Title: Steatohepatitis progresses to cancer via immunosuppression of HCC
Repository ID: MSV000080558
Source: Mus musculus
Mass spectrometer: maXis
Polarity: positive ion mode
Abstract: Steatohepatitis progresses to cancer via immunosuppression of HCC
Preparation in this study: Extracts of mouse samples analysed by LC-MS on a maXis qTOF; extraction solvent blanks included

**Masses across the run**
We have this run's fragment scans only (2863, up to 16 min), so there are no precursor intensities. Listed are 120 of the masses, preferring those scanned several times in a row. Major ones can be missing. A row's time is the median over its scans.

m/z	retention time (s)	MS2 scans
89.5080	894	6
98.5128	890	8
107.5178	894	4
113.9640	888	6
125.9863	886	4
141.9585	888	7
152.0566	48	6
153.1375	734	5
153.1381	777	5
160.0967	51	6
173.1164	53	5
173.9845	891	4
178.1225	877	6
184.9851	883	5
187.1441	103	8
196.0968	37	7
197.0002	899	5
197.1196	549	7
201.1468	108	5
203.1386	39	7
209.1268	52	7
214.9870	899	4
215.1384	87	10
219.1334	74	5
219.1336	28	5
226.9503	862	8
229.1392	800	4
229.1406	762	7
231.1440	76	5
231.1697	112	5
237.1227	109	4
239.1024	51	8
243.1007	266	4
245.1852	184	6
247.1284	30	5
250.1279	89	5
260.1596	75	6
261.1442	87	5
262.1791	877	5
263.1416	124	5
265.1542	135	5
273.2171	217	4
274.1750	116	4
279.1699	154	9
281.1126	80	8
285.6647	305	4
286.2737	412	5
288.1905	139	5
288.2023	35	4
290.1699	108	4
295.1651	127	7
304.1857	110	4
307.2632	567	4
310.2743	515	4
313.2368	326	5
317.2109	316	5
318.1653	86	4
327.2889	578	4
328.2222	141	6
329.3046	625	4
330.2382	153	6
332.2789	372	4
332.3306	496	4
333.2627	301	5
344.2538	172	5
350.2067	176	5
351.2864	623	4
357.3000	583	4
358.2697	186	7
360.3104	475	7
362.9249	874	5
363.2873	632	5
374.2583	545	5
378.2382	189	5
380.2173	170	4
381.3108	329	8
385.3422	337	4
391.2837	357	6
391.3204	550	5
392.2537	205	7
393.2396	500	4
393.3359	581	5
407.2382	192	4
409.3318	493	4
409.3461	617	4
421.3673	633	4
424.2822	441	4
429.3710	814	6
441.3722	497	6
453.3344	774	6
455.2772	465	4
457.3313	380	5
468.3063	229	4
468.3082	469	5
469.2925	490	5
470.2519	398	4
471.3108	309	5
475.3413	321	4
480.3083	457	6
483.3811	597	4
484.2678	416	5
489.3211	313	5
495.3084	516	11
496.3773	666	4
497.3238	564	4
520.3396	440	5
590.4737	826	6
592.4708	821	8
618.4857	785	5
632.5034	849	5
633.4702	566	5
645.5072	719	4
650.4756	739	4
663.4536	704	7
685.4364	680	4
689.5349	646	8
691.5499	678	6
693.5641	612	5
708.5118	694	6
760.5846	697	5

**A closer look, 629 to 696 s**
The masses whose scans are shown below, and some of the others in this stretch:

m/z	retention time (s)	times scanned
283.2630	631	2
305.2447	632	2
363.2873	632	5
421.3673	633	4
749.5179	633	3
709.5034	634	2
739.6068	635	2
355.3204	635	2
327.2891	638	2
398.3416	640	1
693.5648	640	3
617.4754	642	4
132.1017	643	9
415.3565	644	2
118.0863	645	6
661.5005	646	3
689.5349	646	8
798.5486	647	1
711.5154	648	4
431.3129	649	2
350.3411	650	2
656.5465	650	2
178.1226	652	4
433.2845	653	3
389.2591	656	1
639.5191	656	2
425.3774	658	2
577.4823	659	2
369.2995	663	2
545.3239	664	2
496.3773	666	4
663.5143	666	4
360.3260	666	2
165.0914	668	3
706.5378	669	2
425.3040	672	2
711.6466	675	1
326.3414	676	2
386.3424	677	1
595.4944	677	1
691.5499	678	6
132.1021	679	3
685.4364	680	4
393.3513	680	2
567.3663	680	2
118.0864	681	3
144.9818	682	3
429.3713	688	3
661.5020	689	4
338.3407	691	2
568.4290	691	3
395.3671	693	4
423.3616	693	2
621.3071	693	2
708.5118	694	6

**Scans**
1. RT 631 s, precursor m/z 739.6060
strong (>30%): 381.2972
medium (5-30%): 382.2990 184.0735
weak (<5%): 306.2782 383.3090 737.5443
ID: Ion formula C42H84NaO8+; adduct and structure open. (p = 0.96).
Peak assignments: 381.2972 C21H42NaO4+

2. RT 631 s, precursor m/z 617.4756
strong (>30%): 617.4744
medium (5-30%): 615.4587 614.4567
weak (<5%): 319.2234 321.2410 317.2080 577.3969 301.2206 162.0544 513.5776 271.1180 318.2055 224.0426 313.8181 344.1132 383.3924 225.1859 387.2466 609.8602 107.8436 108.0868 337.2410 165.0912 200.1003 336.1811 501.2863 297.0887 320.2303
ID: Best ion formula, uncertain: C36H66NaO6+. This scan alone may not settle the call.

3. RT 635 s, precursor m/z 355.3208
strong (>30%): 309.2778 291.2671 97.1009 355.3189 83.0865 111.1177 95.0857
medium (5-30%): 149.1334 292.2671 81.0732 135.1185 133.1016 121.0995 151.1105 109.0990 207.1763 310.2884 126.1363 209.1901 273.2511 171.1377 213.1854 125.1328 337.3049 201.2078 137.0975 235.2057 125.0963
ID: Ion formula C22H43O3+; adduct and structure open.

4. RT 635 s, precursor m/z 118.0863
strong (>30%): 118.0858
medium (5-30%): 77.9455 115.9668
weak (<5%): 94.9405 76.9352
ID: Best ion formula, uncertain: C5H12NO2+.

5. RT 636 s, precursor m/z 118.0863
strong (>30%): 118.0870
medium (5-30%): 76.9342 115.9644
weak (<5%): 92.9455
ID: Best ion formula, uncertain: C5H12NO2+.

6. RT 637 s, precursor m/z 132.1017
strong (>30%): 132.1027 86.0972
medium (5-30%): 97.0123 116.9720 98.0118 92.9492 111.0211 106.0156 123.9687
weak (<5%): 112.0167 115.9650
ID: Ion formula C6H14NO2+; adduct and structure open. This scan alone may not settle the call.

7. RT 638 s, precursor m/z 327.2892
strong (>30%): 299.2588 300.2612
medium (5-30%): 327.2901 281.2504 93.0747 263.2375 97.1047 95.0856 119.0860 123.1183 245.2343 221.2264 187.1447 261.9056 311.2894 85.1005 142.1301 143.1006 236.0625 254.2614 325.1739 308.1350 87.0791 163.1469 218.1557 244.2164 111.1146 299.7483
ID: Best ion formula, uncertain: C20H39O3+. (p = 0.83).
Peak assignments: 85.1005 C6H13+ | 95.0856 C7H11+ | 119.0860 C9H11+ | 163.1469 C12H19+ | 221.2264 C16H29+ | 263.2375 C18H31O+ | 299.2588 C18H35O3+ loss of C2H4 | 327.2901 C20H39O3+ precursor
Possible structures for C20H38O3 [M+H]+ (probability): ethyl 12-oxooctadecanoate, CCCCCCC(=O)CCCCCCCCCCC(=O)OCC, p=5% | ethyl 8-oxooctadecanoate, CCCCCCCCCCC(=O)CCCCCCC(=O)OCC, p=5% | ethyl 7-oxooctadecanoate, CCCCCCCCCCCC(=O)CCCCCC(=O)OCC, p=4% | ethyl 10-oxooctadecanoate, CCCCCCCCC(=O)CCCCCCCCC(=O)OCC, p=4% | none of these, p=82%

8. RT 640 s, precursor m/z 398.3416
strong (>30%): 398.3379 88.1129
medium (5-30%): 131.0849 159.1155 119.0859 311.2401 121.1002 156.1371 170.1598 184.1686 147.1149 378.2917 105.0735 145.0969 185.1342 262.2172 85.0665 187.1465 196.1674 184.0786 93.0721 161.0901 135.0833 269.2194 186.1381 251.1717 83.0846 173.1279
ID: Small ions: 145.0969 C6H13N2O2+, 131.0849 C10H11+, 121.1002 C9H13+, 119.0859 C9H11+, 83.0846 C6H11+. Formula: undetermined. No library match.

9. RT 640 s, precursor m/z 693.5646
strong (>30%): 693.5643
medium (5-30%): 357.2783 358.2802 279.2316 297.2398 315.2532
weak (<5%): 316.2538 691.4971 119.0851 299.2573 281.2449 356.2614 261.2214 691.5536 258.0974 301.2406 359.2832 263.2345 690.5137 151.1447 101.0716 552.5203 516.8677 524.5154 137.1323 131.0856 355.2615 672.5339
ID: Small ions: 137.1323 C10H17+, 131.0856 C10H11+, 119.0851 C9H11+. Formula: undetermined. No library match.

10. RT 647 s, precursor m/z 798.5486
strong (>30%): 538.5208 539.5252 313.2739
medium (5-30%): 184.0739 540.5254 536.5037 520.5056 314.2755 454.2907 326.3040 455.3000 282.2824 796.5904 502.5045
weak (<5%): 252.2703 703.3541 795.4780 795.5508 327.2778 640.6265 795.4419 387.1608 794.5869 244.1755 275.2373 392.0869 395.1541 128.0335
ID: A weak lead: PI-Cer 34:0;O3, C40H80NO12P, [M+H]+. (p = 0.68).
Peak assignments: 184.0739 C5H15NO4P+ | 313.2739 C19H37O3+ | 326.3040 C20H40NO2+ | 454.2907 C21H45NO7P+ | 520.5056 C34H66NO2+ | 536.5037 C34H66NO3+ | 538.5208 C34H68NO3+

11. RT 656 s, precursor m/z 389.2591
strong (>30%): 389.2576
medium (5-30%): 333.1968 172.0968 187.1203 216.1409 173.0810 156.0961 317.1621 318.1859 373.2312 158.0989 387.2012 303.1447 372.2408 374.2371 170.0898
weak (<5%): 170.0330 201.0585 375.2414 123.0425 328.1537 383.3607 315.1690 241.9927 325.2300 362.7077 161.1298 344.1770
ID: Losses from the precursor: C4H8 to 333.1968. Small ions: 172.0968 C8H14NO3+. Formula: undetermined. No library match.

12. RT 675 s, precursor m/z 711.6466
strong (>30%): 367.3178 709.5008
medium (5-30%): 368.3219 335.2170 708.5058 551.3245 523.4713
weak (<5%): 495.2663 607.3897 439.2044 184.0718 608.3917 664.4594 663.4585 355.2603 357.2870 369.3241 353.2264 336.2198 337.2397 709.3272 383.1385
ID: Best ion formula, uncertain: C42H88NaO6+. This scan alone may not settle the call.

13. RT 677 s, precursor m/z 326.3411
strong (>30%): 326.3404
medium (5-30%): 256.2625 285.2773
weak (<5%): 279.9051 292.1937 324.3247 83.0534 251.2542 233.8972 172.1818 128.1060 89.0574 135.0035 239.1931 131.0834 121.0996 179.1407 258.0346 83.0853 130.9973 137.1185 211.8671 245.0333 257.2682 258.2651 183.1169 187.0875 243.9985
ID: Best ion formula, uncertain: C21H44NO+.

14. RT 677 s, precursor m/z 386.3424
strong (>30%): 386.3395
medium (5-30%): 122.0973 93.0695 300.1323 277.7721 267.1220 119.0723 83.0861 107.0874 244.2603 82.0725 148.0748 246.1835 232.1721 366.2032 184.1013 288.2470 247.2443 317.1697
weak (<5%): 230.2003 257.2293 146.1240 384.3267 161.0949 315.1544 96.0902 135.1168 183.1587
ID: Ion formula C26H44NO+; adduct and structure open. This scan alone may not settle the call.

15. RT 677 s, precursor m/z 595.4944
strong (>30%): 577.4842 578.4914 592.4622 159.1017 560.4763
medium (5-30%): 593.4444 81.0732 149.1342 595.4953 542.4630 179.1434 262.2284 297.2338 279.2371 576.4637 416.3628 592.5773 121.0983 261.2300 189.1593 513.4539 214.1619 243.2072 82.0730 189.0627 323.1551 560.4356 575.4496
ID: Best ion formula, uncertain: C36H67O6+. This scan alone may not settle the call. Much of the strong signal is not assigned to this ion.

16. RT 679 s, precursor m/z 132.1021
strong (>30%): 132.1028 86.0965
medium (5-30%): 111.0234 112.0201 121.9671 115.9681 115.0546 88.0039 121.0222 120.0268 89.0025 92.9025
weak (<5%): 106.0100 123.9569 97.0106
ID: Ion formula C6H14NO2+; adduct and structure open. This scan alone may not settle the call.

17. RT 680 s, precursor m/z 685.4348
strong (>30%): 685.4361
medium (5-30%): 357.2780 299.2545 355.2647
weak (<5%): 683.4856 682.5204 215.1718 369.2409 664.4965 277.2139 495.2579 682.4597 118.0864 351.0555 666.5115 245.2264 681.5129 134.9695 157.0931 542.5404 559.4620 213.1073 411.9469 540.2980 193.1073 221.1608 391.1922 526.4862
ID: Ion formula C42H63NaO4P+; adduct and structure open. This ion alone may not settle the call.

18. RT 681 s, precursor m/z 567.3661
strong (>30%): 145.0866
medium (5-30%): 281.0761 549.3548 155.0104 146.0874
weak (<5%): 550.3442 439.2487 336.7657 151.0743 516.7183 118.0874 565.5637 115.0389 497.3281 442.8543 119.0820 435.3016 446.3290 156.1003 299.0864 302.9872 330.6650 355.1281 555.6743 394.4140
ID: Best ion formula, uncertain: C28H56O9P+. (p = 0.59). Likely class: Glycerophospholipids.
Peak assignments: 145.0866 C7H13O3+ | 155.0104 C3H8O5P+ | 549.3548 C28H54O8P+ loss of H2O

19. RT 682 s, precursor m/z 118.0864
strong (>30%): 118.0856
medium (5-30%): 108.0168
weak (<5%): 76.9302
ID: Ion formula C5H12NO2+; adduct and structure open.

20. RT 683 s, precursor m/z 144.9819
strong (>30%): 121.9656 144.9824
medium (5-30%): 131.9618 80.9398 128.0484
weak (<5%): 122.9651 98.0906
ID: Reads as inorganic or metal-containing ion. (p = 0.80)

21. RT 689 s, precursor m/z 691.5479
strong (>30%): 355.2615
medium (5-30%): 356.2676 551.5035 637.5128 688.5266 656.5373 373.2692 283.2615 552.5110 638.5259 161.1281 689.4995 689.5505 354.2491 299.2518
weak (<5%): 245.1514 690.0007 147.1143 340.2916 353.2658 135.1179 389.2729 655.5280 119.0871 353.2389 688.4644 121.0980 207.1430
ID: Best ion formula, uncertain: C42H75O7+. This scan alone may not settle the call. (p = 0.79).
Peak assignments: 283.2615 C18H35O2+ | 355.2615 C24H35O2+ | 551.5035 C35H67O4+ | 655.5280 C42H71O5+ loss of 2 H2O

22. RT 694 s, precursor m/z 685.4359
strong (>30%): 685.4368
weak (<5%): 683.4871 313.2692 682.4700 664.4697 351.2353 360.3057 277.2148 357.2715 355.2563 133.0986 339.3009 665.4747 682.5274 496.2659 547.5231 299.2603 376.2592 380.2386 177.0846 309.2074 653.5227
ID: Ion formula C42H63NaO4P+; adduct and structure open. This ion alone may not settle the call.

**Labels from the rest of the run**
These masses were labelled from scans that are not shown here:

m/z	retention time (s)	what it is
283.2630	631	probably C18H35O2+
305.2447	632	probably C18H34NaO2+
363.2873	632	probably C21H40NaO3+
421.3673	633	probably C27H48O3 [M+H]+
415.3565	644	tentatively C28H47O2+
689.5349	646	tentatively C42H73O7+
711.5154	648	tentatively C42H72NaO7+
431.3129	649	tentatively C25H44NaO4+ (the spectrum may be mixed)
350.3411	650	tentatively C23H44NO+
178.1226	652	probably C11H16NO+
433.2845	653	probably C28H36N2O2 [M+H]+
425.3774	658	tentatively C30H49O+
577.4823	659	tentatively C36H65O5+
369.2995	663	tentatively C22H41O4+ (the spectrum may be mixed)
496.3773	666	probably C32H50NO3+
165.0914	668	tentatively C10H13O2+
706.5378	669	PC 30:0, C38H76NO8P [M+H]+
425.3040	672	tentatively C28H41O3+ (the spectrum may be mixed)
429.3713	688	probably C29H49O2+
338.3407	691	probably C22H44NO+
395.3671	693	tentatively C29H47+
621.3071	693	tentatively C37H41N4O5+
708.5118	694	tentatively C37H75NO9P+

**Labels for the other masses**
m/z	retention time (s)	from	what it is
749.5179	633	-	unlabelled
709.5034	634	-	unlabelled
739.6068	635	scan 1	C42H84NaO8+
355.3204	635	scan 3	probably C22H43O3+
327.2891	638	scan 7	tentatively C20H39O3+
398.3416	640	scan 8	unlabelled
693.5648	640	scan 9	unlabelled
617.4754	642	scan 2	tentatively C36H66NaO6+
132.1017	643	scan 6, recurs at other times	probably C6H14NO2+ (perhaps background, or a peak's tail)
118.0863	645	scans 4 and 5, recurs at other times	tentatively C5H12NO2+ (perhaps background, or a peak's tail)
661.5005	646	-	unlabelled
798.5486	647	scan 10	tentatively PI-Cer 34:0;O3, C40H80NO12P [M+H]+
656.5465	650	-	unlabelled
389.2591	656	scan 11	unlabelled
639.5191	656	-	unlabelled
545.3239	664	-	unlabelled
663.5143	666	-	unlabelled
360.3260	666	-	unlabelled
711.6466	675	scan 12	tentatively C42H88NaO6+
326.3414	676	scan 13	tentatively C21H44NO+
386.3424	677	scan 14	probably C26H44NO+
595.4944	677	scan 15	tentatively C36H67O6+ (the spectrum may be mixed)
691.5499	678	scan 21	tentatively C42H75O7+
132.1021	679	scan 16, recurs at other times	probably C6H14NO2+ (perhaps background, or a peak's tail)
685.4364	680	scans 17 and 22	probably C42H63NaO4P+
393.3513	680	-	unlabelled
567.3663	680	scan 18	tentatively C28H56O9P+
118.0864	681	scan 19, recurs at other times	probably C5H12NO2+ (perhaps background, or a peak's tail)
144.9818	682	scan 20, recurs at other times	probably an inorganic or metal-containing ion (perhaps background, or a peak's tail)
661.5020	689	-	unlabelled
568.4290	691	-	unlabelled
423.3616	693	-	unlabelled